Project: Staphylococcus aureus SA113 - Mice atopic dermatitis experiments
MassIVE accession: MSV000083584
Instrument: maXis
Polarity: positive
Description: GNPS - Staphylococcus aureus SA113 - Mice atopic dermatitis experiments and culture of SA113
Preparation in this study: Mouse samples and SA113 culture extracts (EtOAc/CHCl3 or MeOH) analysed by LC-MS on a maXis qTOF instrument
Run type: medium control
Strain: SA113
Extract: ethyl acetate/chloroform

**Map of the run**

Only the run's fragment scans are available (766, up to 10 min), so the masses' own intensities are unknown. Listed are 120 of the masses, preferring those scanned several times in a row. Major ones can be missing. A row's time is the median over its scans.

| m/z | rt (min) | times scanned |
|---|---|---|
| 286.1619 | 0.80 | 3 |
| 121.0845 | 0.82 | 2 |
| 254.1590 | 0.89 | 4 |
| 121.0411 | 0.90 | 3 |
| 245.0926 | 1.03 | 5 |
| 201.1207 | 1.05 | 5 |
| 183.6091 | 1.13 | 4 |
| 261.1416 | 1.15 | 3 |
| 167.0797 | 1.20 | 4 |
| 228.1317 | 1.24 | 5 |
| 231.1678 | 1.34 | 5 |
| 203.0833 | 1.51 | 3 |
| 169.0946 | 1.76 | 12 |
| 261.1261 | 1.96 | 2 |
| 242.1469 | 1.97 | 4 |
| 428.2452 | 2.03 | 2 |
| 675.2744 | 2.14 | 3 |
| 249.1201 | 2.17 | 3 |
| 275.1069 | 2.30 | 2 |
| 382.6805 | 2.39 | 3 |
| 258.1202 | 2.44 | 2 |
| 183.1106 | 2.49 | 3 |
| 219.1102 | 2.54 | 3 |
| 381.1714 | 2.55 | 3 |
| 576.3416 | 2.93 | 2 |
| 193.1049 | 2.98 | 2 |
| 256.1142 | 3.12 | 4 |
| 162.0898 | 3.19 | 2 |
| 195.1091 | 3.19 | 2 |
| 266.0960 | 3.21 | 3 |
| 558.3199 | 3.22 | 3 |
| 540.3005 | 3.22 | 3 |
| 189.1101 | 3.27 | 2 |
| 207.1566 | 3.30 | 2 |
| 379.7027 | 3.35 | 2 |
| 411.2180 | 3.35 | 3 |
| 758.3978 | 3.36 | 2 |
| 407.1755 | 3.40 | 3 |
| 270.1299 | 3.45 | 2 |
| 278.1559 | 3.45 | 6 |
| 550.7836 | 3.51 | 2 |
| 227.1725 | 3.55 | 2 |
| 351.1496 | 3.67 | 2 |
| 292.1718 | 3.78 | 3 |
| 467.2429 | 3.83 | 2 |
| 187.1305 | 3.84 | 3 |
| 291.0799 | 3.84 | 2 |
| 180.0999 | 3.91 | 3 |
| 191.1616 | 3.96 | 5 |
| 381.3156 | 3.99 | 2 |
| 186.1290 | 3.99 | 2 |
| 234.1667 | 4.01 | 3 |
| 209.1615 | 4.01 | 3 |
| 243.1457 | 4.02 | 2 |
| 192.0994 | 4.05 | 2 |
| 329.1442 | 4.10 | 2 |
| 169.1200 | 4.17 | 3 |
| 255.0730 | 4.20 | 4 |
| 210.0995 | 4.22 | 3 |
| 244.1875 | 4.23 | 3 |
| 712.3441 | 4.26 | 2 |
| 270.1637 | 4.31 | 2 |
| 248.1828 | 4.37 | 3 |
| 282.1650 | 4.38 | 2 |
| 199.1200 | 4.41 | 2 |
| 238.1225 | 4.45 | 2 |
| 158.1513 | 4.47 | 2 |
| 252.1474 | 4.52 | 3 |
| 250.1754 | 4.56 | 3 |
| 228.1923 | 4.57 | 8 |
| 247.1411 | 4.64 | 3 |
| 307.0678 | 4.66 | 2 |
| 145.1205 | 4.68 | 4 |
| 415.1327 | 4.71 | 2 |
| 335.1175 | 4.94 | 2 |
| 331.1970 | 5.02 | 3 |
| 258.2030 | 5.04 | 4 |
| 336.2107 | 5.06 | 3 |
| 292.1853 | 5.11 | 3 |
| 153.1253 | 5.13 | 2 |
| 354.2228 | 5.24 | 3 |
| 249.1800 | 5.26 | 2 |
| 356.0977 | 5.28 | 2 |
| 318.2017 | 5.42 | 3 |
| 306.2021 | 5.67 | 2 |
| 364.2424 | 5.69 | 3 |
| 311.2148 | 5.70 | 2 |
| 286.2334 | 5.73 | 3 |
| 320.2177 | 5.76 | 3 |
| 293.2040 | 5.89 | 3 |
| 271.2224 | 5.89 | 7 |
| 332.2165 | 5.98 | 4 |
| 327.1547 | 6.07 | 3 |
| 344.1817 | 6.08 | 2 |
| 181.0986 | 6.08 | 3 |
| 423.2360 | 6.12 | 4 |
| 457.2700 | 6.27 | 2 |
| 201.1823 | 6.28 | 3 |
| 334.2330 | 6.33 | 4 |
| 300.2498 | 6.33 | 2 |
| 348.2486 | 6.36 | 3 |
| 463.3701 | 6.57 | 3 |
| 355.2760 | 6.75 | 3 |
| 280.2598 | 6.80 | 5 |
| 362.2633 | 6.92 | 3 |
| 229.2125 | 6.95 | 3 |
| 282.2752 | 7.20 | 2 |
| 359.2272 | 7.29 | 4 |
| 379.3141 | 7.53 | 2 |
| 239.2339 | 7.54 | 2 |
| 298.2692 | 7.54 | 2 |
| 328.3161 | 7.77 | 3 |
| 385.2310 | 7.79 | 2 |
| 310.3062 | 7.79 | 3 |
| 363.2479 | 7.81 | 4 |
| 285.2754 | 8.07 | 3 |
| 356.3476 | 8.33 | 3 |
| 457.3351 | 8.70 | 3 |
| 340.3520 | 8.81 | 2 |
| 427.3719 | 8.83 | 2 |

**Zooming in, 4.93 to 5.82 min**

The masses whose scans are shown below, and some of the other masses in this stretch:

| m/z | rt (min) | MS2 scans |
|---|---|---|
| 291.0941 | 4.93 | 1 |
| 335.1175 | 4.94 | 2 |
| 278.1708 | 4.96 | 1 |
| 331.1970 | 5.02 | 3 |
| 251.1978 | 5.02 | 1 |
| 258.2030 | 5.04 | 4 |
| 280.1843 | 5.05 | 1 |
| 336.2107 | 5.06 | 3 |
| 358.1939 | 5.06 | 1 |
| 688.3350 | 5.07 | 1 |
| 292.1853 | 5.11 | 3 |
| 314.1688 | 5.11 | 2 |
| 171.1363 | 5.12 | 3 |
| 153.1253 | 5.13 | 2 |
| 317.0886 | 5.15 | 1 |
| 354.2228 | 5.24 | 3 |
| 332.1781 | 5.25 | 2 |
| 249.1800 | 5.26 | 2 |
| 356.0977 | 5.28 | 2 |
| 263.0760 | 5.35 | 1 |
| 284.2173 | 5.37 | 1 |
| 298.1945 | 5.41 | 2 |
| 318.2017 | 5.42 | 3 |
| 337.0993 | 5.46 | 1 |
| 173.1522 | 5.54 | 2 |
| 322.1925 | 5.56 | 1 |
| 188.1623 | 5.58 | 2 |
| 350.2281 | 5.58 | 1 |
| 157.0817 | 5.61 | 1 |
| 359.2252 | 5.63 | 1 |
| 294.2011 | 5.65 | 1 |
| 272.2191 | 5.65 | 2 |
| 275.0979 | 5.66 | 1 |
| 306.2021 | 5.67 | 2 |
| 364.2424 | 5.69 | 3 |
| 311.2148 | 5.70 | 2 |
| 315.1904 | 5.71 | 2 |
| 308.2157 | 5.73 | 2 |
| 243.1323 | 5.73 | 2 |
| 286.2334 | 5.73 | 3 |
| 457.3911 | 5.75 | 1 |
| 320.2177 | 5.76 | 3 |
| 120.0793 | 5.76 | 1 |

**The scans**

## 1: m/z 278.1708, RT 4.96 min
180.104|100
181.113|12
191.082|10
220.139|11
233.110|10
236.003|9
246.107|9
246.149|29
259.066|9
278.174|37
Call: Candidate ion formulas, none certain: C16H24NO3+ 0.09. Losses from the precursor: CH4O to 246.149.

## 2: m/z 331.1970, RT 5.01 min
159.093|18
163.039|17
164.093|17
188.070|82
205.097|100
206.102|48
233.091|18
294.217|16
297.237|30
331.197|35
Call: Likely Trp-C8:0, CCCCCCCC(=O)NC(Cc1c[nH]c2ccccc12)C(=O)O or a close isomer (C19H26N2O3, [M+H]+). Likely class: Carboxylic acids and derivatives.
Ranked candidates for C19H26N2O3 [M+H]+:
- Trp-C8:0, CCCCCCCC(=O)NC(Cc1c[nH]c2ccccc12)C(=O)O 43%
- none of these 57%

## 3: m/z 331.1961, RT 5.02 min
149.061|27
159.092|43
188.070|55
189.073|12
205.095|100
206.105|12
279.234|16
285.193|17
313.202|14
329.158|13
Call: Ion formula probably C19H27N2O3+.

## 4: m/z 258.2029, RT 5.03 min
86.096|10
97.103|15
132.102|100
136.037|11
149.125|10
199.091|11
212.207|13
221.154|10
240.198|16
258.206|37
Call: Ion formula probably C14H28NO3+. Likely class: Carboxylic acids and derivatives.
Ranked candidates for C14H27NO3 [M+H]+:
- Leu-C8:0, CCCCCCCC(=O)NC(CC(C)C)C(=O)O 36%
- none of these 64%

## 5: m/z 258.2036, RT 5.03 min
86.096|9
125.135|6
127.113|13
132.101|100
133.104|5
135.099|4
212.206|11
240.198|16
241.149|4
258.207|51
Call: Ion C14H28NO3+, likely [M+H]+ of C14H27NO3; structure open. Likely class: Carboxylic acids and derivatives.
Ranked candidates for C14H27NO3 [M+H]+:
- Leu-C8:0, CCCCCCCC(=O)NC(CC(C)C)C(=O)O 14%
- 3-methyl-2-(octanoylamino)pentanoic acid, CCCCCCCC(=O)NC(C(=O)O)C(C)CC (in silico) 6%
- none of these 80%

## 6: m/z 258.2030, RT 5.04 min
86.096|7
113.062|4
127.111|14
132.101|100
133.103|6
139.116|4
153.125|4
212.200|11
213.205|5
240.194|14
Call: Ion C14H28NO3+, likely [M+H]+ of C14H27NO3; structure open. Likely class: Carboxylic acids and derivatives.

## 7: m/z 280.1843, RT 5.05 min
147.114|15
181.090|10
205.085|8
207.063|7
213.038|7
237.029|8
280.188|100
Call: Elutes with scan 5, and together they fit one molecule, C14H27NO3, as [M+H]+ there and [M+Na]+ here. So this ion is probably C14H27NNaO3+.

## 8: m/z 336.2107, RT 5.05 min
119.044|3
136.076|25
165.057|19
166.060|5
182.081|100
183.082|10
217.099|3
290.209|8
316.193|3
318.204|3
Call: [M+H]+ of C19H29NO4; best candidate, uncertain: C10:0 N-Acyl Tyrosine, CCCCCCCCCC(=O)NC(Cc1ccc(O)cc1)C(=O)O. Likely class: Carboxylic acids and derivatives.
Ranked candidates for C19H29NO4 [M+H]+:
- C10:0 N-Acyl Tyrosine, CCCCCCCCCC(=O)NC(Cc1ccc(O)cc1)C(=O)O 62%
- none of these 38%

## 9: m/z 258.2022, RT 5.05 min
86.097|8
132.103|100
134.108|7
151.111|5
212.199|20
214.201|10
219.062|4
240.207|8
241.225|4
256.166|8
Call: Ion C14H28NO3+, likely [M+H]+ of C14H27NO3; structure open. Likely class: Carboxylic acids and derivatives. A better scan would help confirm this.

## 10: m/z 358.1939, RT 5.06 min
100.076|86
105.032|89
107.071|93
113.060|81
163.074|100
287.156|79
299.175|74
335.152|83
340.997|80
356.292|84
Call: Elutes with scan 8, and together they fit one molecule, C19H29NO4, as [M+H]+ there and [M+Na]+ here. So this ion is probably C19H29NNaO4+.

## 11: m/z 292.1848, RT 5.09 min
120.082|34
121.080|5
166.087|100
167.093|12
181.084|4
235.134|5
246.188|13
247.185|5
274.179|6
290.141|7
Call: [M+H]+ of C17H25NO3; best candidate, uncertain: Phe-C8:0, CCCCCCCC(=O)NC(Cc1ccccc1)C(=O)O. Likely class: Carboxylic acids and derivatives.
Ranked candidates for C17H25NO3 [M+H]+:
- Phe-C8:0, CCCCCCCC(=O)NC(Cc1ccccc1)C(=O)O 52%
- none of these 48%

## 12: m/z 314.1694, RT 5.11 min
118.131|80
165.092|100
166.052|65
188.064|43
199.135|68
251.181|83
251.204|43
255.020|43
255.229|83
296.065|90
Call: Appears at about the same time as scan 11, and the two masses fit one molecule, C17H25NO3, as [M+H]+ there and [M+Na]+ here. That would make the ion C17H25NNaO3+.

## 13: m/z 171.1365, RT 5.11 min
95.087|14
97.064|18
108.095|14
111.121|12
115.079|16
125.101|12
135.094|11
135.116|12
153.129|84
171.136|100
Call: Losses from the precursor: 2 H2O to 135.116. Low-mass fragments fit 95.087 C7H11+.

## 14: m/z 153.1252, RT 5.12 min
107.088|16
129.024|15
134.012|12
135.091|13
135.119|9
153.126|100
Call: The ion is C10H17O+. A better scan would help confirm this.

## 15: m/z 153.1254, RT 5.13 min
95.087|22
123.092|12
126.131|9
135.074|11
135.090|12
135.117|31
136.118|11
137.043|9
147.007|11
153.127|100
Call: Ion C10H17O+, likely [M+H]+ of C10H16O; structure open.

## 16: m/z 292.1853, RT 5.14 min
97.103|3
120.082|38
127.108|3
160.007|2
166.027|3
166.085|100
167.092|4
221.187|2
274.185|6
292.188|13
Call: [M+H]+ of C17H25NO3; best candidate, uncertain: Phe-C8:0, CCCCCCCC(=O)NC(Cc1ccccc1)C(=O)O. Likely class: Carboxylic acids and derivatives.
Ranked candidates for C17H25NO3 [M+H]+:
- Phe-C8:0, CCCCCCCC(=O)NC(Cc1ccccc1)C(=O)O 53%
- none of these 47%

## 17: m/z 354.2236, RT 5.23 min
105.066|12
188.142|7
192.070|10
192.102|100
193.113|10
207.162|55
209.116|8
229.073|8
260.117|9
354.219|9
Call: No confident match or formula.

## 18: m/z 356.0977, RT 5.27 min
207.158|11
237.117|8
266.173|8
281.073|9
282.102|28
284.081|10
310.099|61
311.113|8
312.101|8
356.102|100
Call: Losses from the precursor: C2H2O3 to 282.102.

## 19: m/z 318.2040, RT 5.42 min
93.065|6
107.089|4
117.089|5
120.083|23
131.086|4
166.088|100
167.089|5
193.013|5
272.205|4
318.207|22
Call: Ion formula probably C19H28NO3+. A better scan would help confirm this.

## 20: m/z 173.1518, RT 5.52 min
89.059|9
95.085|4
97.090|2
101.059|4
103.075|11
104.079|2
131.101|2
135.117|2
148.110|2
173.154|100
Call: Ion C10H21O2+, likely [M+H]+ of C10H20O2; structure open.
Ranked candidates for C10H20O2 [M+H]+:
- Capric acid, CCCCCCCCCC(=O)O 39%
- Methyl nonanoate, CCCCCCCCC(=O)OC 20%
- Octyl acetate, CCCCCCCCOC(C)=O 13%
- none of these 28%

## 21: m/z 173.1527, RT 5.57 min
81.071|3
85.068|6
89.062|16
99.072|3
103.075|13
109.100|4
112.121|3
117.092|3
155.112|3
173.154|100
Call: Ion C10H21O2+, likely [M+H]+ of C10H20O2; structure open.

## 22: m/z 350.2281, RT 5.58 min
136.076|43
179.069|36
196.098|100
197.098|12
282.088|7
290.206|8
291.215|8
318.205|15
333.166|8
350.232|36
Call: Ion C20H32NO4+, likely [M+H]+ of C20H31NO4; structure open. Likely class: Carboxylic acids and derivatives.
Ranked candidates for C20H31NO4 [M+H]+:
- methyl 2-(decanoylamino)-3-(4-hydroxyphenyl)propanoate, CCCCCCCCCC(=O)NC(Cc1ccc(O)cc1)C(=O)OC (in silico) 19%
- none of these 81%

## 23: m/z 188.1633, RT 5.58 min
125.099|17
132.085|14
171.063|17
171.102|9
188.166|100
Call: Ion formula probably C10H22NO2+.

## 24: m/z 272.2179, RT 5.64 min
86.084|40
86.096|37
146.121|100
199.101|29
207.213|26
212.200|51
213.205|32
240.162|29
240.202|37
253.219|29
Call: The ion is C15H30NO3+. A better scan would help confirm this. Much of the strong signal is not assigned to this ion.

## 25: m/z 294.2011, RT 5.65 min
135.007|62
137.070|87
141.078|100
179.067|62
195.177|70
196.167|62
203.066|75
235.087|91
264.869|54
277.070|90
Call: The ion is C15H29NNaO3+. This ion alone may not settle the call.

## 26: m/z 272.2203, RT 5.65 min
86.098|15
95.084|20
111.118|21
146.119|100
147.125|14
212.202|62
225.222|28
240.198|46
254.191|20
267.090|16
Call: Ion C15H30NO3+, likely [M+H]+ of C15H29NO3; structure open.

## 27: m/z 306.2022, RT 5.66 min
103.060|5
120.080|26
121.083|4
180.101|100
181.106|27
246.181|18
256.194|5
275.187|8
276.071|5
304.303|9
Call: Likely Phe-C9:0, CCCCCCCCC(=O)NC(Cc1ccccc1)C(=O)O or a close isomer (C18H27NO3, [M+H]+). A better scan would help confirm this.
Ranked candidates for C18H27NO3 [M+H]+:
- Phe-C9:0, CCCCCCCCC(=O)NC(Cc1ccccc1)C(=O)O 27%
- none of these 73%

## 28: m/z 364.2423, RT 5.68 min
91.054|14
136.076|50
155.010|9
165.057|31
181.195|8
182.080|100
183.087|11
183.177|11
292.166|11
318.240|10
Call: Likely N-Dodecanoyl-Tyrosine, CCCCCCCCCCCC(=O)NC(Cc1ccc(O)cc1)C(=O)O or a close isomer (C21H33NO4, [M+H]+). Likely class: Carboxylic acids and derivatives.
Ranked candidates for C21H33NO4 [M+H]+:
- N-Dodecanoyl-Tyrosine, CCCCCCCCCCCC(=O)NC(Cc1ccc(O)cc1)C(=O)O 16%
- none of these 84%

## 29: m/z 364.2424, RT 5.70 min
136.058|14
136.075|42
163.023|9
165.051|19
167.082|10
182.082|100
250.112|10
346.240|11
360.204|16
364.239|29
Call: Tentatively N-Dodecanoyl-Tyrosine, CCCCCCCCCCCC(=O)NC(Cc1ccc(O)cc1)C(=O)O or a related isomer (C21H33NO4, [M+H]+). A better scan would help confirm this.
Ranked candidates for C21H33NO4 [M+H]+:
- N-Dodecanoyl-Tyrosine, CCCCCCCCCCCC(=O)NC(Cc1ccc(O)cc1)C(=O)O 32%
- none of these 68%

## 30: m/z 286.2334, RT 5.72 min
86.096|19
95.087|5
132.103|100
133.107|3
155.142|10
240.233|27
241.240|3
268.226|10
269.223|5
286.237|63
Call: Ion C16H32NO3+, likely [M+H]+ of C16H31NO3; structure open. Likely class: Carboxylic acids and derivatives.

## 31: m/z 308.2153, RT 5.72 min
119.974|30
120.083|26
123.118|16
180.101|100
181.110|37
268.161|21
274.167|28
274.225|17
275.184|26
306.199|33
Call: Comes out with scan 30, and the two masses fit one molecule, C16H31NO3, as [M+H]+ there and [M+Na]+ here. That would make the ion C16H31NNaO3+.

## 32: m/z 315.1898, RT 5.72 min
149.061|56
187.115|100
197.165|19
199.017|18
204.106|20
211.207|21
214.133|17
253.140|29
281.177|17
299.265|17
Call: Ion formula probably C20H27O3+. A better scan would help confirm this. Much of the strong signal is not assigned to this ion.

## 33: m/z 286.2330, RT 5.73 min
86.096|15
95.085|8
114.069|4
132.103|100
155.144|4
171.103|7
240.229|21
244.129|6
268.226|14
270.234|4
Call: Ion C16H32NO3+, likely [M+H]+ of C16H31NO3; structure open. Likely class: Carboxylic acids and derivatives.

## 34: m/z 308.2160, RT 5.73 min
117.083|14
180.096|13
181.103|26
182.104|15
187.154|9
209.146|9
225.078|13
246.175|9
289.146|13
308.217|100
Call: Elutes with scan 30, and the two masses fit one molecule, C16H31NO3, as [M+H]+ there and [M+Na]+ here. So this ion is probably C16H31NNaO3+.

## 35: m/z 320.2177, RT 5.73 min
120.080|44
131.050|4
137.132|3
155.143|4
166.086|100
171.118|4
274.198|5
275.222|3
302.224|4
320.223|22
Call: Likely Phe-C10:0, CCCCCCCCCC(=O)NC(Cc1ccccc1)C(=O)O (C19H29NO3, [M+H]+). Likely class: Carboxylic acids and derivatives.
Ranked candidates for C19H29NO3 [M+H]+:
- Phe-C10:0, CCCCCCCCCC(=O)NC(Cc1ccccc1)C(=O)O 75%
- none of these 25%

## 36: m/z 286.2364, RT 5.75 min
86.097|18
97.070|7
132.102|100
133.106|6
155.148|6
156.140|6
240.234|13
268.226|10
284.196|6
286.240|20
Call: Ion C16H32NO3+, likely [M+H]+ of C16H31NO3; structure open. Likely class: Carboxylic acids and derivatives.

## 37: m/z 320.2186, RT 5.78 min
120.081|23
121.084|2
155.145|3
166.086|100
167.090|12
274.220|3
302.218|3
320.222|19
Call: Likely Phe-C10:0, CCCCCCCCCC(=O)NC(Cc1ccccc1)C(=O)O (C19H29NO3, [M+H]+). Likely class: Carboxylic acids and derivatives.
Ranked candidates for C19H29NO3 [M+H]+:
- Phe-C10:0, CCCCCCCCCC(=O)NC(Cc1ccccc1)C(=O)O 77%
- none of these 23%

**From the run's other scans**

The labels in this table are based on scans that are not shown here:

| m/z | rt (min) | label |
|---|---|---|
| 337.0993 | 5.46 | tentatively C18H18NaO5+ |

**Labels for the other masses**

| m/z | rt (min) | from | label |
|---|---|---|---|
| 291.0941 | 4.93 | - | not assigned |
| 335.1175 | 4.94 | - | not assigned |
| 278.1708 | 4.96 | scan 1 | not assigned |
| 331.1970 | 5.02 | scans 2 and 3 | likely Trp-C8:0 or an isomer, C19H26N2O3 [M+H]+ |
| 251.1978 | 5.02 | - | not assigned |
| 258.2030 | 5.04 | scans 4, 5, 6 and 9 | probably C14H27NO3 [M+H]+ |
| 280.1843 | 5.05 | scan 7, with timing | probably [M+Na]+ of the molecule that gives 258.2030 (C14H27NO3) |
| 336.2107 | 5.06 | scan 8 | tentatively C10:0 N-Acyl Tyrosine, C19H29NO4 [M+H]+ |
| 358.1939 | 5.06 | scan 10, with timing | probably [M+Na]+ of the molecule that gives 336.2107 (tentatively C10:0 N-Acyl Tyrosine) |
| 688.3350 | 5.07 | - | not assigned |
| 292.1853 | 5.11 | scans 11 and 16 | tentatively Phe-C8:0, C17H25NO3 [M+H]+ |
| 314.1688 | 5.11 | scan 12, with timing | probably [M+Na]+ of the molecule that gives 292.1853 (tentatively Phe-C8:0) |
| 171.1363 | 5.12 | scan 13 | not assigned |
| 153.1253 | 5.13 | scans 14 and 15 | probably C10H16O [M+H]+ |
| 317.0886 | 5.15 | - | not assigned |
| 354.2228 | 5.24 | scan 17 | not assigned |
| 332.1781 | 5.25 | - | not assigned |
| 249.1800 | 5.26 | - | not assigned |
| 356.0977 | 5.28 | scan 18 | not assigned |
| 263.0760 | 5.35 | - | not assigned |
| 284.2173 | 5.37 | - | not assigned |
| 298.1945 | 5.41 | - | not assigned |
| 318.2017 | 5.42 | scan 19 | tentatively C19H28NO3+ |
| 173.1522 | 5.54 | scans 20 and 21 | probably C10H20O2 [M+H]+ |
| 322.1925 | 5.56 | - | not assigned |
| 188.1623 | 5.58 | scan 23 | tentatively C10H22NO2+ |
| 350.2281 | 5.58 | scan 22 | probably C20H31NO4 [M+H]+ |
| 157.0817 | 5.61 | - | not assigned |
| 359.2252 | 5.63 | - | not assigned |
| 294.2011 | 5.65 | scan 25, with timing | probably [M+Na]+ of the molecule that gives 272.2191 (C15H29NO3) |
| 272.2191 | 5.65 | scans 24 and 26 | probably C15H29NO3 [M+H]+ |
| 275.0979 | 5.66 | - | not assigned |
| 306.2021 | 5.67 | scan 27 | likely Phe-C9:0 or an isomer, C18H27NO3 [M+H]+ |
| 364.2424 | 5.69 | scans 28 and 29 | likely N-Dodecanoyl-Tyrosine or an isomer, C21H33NO4 [M+H]+ |
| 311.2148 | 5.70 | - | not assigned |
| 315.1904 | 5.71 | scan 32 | tentatively C20H27O3+ (the spectrum may be mixed) |
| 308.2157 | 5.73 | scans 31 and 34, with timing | probably [M+Na]+ of the molecule that gives 286.2334 (C16H31NO3) |
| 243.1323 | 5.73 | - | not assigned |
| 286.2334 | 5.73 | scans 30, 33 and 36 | probably C16H31NO3 [M+H]+ |
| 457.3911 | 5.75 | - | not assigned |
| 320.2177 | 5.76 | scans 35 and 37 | likely Phe-C10:0, C19H29NO3 [M+H]+ |
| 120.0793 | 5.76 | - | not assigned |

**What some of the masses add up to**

- At 5.04 min, 2 masses probably come from one molecule, C14H27NO3: 258.2030 [M+H]+ and 280.1843 [M+Na]+.
- At 5.06 min, 2 masses probably come from one molecule, tentatively C10:0 N-Acyl Tyrosine (C19H29NO4): 336.2107 [M+H]+ and 358.1939 [M+Na]+.
- At 5.11 min, 2 masses probably come from one molecule, tentatively Phe-C8:0 (C17H25NO3): 292.1853 [M+H]+ and 314.1688 [M+Na]+.
- At 5.65 min, 2 masses probably come from one molecule, C15H29NO3: 272.2191 [M+H]+ and 294.2011 [M+Na]+.
- At 5.73 min, 2 masses probably come from one molecule, C16H31NO3: 286.2334 [M+H]+ and 308.2157 [M+Na]+.